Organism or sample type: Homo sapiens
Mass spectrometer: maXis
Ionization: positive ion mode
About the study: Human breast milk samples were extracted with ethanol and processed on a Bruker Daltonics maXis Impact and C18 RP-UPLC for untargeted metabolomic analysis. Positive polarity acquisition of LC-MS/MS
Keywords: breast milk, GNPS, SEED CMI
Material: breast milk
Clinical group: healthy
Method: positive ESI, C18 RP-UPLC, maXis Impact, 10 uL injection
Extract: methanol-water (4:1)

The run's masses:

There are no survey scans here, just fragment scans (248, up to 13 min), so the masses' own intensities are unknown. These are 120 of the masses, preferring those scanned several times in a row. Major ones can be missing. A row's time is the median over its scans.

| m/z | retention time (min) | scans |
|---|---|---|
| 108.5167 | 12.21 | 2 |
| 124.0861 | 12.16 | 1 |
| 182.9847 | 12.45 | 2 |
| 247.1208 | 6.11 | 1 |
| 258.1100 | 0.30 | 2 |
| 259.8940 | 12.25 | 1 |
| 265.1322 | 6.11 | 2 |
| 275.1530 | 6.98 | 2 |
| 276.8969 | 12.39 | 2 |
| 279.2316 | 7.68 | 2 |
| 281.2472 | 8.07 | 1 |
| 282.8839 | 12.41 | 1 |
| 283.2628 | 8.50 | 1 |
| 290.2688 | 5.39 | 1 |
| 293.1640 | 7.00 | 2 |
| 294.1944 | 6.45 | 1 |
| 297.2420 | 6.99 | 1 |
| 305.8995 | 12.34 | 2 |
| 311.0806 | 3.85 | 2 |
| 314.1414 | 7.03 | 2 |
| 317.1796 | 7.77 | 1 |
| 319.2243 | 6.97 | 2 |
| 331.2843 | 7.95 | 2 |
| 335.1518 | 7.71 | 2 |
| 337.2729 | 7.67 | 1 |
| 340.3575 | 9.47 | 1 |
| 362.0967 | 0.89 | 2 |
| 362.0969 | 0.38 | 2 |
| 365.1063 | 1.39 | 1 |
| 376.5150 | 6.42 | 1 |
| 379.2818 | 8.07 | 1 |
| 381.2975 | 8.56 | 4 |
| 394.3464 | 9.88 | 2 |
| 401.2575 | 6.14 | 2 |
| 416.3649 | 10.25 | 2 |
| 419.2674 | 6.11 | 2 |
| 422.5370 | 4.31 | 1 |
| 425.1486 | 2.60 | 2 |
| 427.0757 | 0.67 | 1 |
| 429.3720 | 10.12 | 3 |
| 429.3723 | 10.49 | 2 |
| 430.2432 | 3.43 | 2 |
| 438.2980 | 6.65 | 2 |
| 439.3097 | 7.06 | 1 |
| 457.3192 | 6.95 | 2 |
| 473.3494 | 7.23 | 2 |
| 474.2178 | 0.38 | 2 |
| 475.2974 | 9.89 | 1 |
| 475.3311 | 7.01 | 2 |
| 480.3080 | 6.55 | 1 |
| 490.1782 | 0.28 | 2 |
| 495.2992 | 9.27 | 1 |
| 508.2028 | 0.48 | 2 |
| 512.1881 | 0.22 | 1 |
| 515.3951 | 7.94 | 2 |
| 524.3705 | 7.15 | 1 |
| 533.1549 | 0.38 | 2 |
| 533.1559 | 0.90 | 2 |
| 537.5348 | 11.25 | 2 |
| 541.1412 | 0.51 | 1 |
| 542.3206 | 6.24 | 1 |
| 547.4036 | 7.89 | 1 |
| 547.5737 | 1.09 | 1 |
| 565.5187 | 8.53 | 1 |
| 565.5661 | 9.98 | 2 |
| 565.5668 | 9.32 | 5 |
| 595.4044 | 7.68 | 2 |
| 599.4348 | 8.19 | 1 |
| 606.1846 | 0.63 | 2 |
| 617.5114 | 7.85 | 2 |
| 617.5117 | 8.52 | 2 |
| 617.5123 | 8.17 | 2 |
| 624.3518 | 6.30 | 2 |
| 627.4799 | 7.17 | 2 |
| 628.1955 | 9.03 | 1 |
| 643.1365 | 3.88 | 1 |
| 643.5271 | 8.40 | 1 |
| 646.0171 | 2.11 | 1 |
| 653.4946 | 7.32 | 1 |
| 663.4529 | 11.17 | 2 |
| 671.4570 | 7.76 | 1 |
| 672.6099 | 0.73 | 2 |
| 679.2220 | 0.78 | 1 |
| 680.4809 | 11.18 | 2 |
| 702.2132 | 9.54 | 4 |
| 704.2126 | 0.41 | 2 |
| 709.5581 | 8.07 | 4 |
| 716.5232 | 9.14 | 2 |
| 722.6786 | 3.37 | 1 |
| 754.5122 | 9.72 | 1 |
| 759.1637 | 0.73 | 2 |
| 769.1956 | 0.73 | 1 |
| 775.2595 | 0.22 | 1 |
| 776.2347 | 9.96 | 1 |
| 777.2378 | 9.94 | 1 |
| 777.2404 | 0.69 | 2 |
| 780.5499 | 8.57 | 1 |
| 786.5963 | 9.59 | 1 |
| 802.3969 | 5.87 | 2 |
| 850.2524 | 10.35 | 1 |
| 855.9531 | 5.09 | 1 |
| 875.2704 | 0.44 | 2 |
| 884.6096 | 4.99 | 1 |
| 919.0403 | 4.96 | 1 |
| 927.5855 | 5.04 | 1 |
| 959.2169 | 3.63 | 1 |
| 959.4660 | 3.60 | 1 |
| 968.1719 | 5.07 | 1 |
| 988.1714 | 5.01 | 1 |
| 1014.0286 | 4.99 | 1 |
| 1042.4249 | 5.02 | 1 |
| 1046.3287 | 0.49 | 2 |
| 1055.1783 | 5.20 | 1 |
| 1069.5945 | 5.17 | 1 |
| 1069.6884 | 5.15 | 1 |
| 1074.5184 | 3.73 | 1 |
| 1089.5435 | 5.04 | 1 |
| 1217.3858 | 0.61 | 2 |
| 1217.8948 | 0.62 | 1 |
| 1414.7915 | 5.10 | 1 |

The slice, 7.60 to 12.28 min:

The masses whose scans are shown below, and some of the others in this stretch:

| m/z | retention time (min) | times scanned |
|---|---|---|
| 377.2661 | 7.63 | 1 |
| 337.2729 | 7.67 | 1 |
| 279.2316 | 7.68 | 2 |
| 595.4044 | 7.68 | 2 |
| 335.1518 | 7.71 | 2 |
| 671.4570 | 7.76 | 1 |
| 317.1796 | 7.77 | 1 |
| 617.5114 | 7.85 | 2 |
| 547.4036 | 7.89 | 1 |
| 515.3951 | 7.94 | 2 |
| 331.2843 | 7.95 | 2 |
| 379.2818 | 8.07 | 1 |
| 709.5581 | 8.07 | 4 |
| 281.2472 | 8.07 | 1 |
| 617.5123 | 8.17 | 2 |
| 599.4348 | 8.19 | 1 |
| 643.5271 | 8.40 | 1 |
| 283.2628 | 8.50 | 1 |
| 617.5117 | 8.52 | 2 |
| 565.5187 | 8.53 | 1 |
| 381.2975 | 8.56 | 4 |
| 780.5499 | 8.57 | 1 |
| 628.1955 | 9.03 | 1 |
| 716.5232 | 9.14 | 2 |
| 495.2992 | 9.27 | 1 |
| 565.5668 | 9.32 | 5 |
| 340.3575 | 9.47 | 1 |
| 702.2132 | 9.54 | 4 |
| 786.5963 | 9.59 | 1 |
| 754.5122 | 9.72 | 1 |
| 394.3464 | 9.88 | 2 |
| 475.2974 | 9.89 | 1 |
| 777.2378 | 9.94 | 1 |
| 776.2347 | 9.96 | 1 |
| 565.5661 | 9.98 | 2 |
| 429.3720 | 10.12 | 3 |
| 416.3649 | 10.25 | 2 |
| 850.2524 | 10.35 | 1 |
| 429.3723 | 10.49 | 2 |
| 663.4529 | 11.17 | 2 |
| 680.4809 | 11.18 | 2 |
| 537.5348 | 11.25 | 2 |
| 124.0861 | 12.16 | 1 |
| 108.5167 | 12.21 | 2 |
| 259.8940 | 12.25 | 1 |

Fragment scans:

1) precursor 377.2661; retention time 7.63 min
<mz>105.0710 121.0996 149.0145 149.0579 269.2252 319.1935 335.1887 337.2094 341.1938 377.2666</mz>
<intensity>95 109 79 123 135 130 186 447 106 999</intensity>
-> Tentative composition C21H38NaO4+. This ion alone may not settle the call.

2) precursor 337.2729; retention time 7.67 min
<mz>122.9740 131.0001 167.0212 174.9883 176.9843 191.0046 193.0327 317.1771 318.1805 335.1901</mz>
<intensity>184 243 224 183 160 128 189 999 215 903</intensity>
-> Tentative composition C21H37O3+. A better scan would help confirm this. Much of the strong signal is not assigned to this ion.

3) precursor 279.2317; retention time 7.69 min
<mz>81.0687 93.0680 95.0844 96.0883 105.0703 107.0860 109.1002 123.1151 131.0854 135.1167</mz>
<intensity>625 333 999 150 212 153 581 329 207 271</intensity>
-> The ion is C18H31O2+. A better scan would help confirm this.

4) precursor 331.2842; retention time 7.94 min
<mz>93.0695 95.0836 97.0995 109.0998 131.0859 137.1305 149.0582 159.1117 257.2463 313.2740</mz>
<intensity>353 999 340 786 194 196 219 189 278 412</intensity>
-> The ion is C19H39O4+.

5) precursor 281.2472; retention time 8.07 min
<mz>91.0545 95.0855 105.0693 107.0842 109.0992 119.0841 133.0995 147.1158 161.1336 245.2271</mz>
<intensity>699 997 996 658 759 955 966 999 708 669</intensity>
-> The ion is C18H33O2+. A better scan would help confirm this.

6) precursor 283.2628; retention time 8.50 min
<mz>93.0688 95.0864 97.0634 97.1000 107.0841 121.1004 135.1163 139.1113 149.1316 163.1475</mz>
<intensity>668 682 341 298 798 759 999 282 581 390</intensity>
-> The ion is C18H35O2+. A better scan would help confirm this.

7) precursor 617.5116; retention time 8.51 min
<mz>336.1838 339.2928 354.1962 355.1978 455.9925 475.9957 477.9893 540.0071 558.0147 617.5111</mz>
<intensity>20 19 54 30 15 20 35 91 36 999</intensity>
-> The ion is C37H70NaO5+. A better scan would help confirm this.

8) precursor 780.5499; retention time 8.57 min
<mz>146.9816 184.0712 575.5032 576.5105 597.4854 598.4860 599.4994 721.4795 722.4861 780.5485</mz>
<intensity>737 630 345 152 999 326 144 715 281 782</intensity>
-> Tentatively the lipid PC 34:2 (C42H80NO8P, [M+Na]+).
Fragment ions: 146.9816: C2H5NaO4P+ | 599.4994: C37H68NaO4+ | 721.4795: C39H71NaO8P+ loss of C3H9N | 722.4861: C39H72NaO8P+• | 780.5485: C42H80NNaO8P+ precursor

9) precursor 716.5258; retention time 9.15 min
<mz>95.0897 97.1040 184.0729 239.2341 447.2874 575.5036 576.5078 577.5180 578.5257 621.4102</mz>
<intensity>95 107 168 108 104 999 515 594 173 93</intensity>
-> Tentative composition C39H75NO8P+. Class: Glycerophospholipids.
Fragment ions: 184.0729: C5H15NO4P+ | 447.2874: C23H44O6P+ | 575.5036: C37H67O4+ | 577.5180: C37H69O4+

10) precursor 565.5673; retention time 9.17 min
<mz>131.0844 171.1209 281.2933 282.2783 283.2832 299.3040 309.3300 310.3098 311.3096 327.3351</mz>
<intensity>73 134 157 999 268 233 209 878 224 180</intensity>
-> Likely formula C36H72N2O2 ([M+H]+, ion C36H73N2O2+).
Structure candidates for C36H72N2O2 [M+H]+, most likely first: N-[2-(hexadecanoylamino)ethyl]octadecanamide, CCCCCCCCCCCCCCCCCC(=O)NCCNC(=O)CCCCCCCCCCCCCCC, p=0.34 | N-[4-(hexadecanoylamino)butyl]hexadecanamide, CCCCCCCCCCCCCCCC(=O)NCCCCNC(=O)CCCCCCCCCCCCCCC, p=0.12 | other, p=0.54
Fragment ions: 282.2783: C18H36NO+ | 310.3098: C20H40NO+

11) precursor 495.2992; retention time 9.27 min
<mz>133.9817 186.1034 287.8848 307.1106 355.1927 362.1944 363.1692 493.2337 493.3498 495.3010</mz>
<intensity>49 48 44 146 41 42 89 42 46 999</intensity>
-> Tentative composition C33H39N2O2+. A better scan would help confirm this.

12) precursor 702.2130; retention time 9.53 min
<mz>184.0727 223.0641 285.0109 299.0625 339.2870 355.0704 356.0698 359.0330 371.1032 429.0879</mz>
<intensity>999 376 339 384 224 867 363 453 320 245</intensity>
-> Not annotated.

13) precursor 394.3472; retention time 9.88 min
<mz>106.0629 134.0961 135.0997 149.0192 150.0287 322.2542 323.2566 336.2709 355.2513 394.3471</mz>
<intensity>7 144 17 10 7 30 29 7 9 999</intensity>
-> [M+H]+ of C28H43N; probably DODPA, CC(C)(C)CC(C)(C)c1ccc(Nc2ccc(C(C)(C)CC(C)(C)C)cc2)cc1 or a near isomer. Class: Benzene and substituted derivatives. A better scan would help confirm this.
Structure candidates for C28H43N [M+H]+, most likely first: DODPA, CC(C)(C)CC(C)(C)c1ccc(Nc2ccc(C(C)(C)CC(C)(C)C)cc2)cc1, p=0.43 | CCCCCC(C)(C)c1ccc(Nc2ccc(C(C)(C)CCCCC)cc2)cc1, p=0.12 | CCC(C)(C)C(C)(C)c1ccc(Nc2ccc(C(C)(C)C(C)(C)CC)cc2)cc1, p=0.04 | CCCC(C)C(C)(C)c1ccc(Nc2ccc(C(C)(C)C(C)CCC)cc2)cc1, p=0.03 | other, p=0.38
Fragment ions: 134.0961: C9H12N+ | 322.2542: C23H32N+ loss of C5H12 | 394.3471: C28H44N+ precursor

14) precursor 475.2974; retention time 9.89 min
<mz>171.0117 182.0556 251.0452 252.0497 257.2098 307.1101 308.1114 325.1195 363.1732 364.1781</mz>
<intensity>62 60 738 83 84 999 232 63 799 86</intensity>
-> Likely formula C28H43O4P ([M+H]+, ion C28H44O4P+). Class: Organic phosphoric acids and derivatives.
Fragment ions: 307.1101: C16H20O4P+ | 363.1732: C20H28O4P+

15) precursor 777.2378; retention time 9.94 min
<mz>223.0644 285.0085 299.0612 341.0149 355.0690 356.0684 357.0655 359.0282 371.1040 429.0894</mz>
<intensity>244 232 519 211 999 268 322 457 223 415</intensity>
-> Likely siloxane background ion.

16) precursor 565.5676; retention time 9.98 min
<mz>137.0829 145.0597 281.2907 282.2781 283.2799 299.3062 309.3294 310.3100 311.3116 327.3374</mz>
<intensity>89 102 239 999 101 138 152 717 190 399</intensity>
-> [M+H]+ of C36H72N2O2; probably N-[2-(hexadecanoylamino)ethyl]octadecanamide, CCCCCCCCCCCCCCCCCC(=O)NCCNC(=O)CCCCCCCCCCCCCCC or a near isomer. Class: Fatty Acyls. A better scan would help confirm this.
Fragment ions: 282.2781: C18H36NO+ | 299.3062: C18H39N2O+ | 310.3100: C20H40NO+ | 327.3374: C20H43N2O+

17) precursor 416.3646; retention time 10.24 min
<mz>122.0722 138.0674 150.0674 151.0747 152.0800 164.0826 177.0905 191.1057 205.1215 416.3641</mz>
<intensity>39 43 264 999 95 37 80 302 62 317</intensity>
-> Formula candidates: C24H51NO2P+ 0.09.

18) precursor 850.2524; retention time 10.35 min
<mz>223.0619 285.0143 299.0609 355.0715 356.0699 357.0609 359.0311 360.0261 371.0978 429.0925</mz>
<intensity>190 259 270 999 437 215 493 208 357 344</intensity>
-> Likely siloxane background ion.

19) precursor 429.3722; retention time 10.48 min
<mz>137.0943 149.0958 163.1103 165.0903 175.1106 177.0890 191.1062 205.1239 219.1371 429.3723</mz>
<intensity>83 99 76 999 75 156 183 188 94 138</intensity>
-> Likely formula C29H48O2 ([M+H]+, ion C29H49O2+). Class: Prenol lipids.
Fragment ions: 149.0958: C10H13O+ | 165.0903: C10H13O2+ | 191.1062: C12H15O2+ | 219.1371: C14H19O2+ | 429.3723: C29H49O2+ precursor

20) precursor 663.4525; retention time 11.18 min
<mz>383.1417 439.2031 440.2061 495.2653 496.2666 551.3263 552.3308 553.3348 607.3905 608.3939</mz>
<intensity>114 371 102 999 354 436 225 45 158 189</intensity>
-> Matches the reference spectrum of Tris(2,4-di-tert-butylphenyl)phosphate. Formula C42H63O4P, ion [M+H]+, structure CC(C)(C)c1ccc(OP(=O)(Oc2ccc(C(C)(C)C)cc2C(C)(C)C)Oc2ccc(C(C)(C)C)cc2C(C)(C)C)c(C(C)(C)C)c1. (Organic acids and derivatives > Organic phosphoric acids and derivatives).
Fragment ions: 383.1417: C22H24O4P+ | 439.2031: C26H32O4P+ | 495.2653: C30H40O4P+ | 551.3263: C34H48O4P+ | 607.3905: C38H56O4P+ loss of C4H8

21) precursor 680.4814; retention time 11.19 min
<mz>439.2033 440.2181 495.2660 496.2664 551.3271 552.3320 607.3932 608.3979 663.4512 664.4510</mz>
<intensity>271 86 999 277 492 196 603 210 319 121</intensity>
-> Elutes with scan 20, and together they fit one molecule, C42H63O4P, as [M+H]+ there and [M+NH4]+ here. Likely Tris(2,4-di-tert-butylphenyl)phosphate, CC(C)(C)c1ccc(OP(=O)(Oc2ccc(C(C)(C)C)cc2C(C)(C)C)Oc2ccc(C(C)(C)C)cc2C(C)(C)C)c(C(C)(C)C)c1 (C42H63O4P, [M+NH4]+). Class: Organic phosphoric acids and derivatives.
Structure candidates for C42H63O4P [M+NH4]+, most likely first: Tris(2,4-di-tert-butylphenyl)phosphate, CC(C)(C)c1ccc(OP(=O)(Oc2ccc(C(C)(C)C)cc2C(C)(C)C)Oc2ccc(C(C)(C)C)cc2C(C)(C)C)c(C(C)(C)C)c1, p=0.80 | other, p=0.20
Fragment ions: 439.2033: C26H32O4P+ | 495.2660: C30H40O4P+ | 551.3271: C34H48O4P+ | 607.3932: C38H56O4P+ loss of C4H11N | 663.4512: C42H64O4P+ loss of NH3 | 664.4510: C41H63NO4P+ loss of CH4

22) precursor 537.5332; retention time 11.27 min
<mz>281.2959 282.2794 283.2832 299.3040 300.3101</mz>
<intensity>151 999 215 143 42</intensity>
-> [M+H]+ of C34H68N2O2; a weak lead is N-[2-(hexadecanoylamino)ethyl]hexadecanamide, CCCCCCCCCCCCCCCC(=O)NCCNC(=O)CCCCCCCCCCCCCCC or something close to it. Class: Fatty Acyls.
Fragment ions: 281.2959: C18H37N2+ | 282.2794: C18H36NO+

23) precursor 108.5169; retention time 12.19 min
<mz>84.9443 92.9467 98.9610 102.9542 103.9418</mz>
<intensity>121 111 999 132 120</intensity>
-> Likely inorganic or metal-containing ion. A better scan would help confirm this.

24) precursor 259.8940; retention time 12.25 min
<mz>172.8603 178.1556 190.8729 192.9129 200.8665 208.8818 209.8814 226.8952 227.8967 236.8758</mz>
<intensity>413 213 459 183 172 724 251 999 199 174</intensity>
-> Likely inorganic or metal-containing ion.

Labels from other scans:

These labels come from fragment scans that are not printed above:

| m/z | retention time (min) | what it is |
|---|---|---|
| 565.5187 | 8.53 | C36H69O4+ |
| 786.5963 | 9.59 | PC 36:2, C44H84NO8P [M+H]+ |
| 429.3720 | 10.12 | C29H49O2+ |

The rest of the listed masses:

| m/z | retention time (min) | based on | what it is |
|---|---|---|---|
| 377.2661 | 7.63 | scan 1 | tentatively C21H38NaO4+ |
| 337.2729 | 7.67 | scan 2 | tentatively C21H37O3+ (the spectrum may be mixed) |
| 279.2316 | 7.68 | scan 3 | probably C18H31O2+ |
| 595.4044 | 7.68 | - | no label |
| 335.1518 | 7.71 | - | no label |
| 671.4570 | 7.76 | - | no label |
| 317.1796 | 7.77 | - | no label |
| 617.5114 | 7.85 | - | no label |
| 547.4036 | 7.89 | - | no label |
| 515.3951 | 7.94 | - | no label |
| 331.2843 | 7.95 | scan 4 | probably C19H39O4+ |
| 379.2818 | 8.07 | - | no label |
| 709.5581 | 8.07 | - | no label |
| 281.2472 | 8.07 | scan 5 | probably C18H33O2+ |
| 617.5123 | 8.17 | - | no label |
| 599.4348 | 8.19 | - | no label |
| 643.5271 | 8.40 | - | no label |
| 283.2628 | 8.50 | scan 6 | probably C18H35O2+ |
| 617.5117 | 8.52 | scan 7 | probably C37H70NaO5+ |
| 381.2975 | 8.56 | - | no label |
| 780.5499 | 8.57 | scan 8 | tentatively PC 34:2, C42H80NO8P [M+Na]+ |
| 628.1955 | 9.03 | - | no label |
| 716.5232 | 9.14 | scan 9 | tentatively C39H75NO8P+ |
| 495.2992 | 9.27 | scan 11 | tentatively C33H39N2O2+ |
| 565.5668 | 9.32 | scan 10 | probably C36H72N2O2 [M+H]+ |
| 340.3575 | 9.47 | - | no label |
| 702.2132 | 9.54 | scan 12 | no label |
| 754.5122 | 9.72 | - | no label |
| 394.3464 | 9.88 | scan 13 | likely DODPA or an isomer, C28H43N [M+H]+, usually a lab contaminant |
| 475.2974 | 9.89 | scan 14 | probably C28H43O4P [M+H]+ |
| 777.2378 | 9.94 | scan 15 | probably a siloxane background ion |
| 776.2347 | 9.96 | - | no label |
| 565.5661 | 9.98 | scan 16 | likely N-[2-(hexadecanoylamino)ethyl]octadecanamide or an isomer, C36H72N2O2 [M+H]+, usually a lab contaminant |
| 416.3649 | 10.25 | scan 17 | no label |
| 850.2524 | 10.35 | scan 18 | probably a siloxane background ion |
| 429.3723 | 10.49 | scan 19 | probably C29H48O2 [M+H]+ |
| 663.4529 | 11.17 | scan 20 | putatively Tris(2,4-di-tert-butylphenyl)phosphate, C42H63O4P [M+H]+, usually a lab contaminant |
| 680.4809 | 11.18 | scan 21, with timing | probably [M+NH4]+ of the molecule that gives 663.4529 (putatively Tris(2,4-di-tert-butylphenyl)phosphate), usually a lab contaminant |
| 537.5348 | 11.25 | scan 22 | tentatively N-[2-(hexadecanoylamino)ethyl]hexadecanamide or an isomer, C34H68N2O2 [M+H]+, usually a lab contaminant |
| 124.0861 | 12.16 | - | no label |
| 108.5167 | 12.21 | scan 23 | probably an inorganic or metal-containing ion |
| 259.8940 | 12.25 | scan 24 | probably an inorganic or metal-containing ion |

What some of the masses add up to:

- At 11.17 min, 2 masses probably come from one molecule, putatively Tris(2,4-di-tert-butylphenyl)phosphate (C42H63O4P), usually a lab contaminant: 663.4529 [M+H]+ and 680.4809 [M+NH4]+.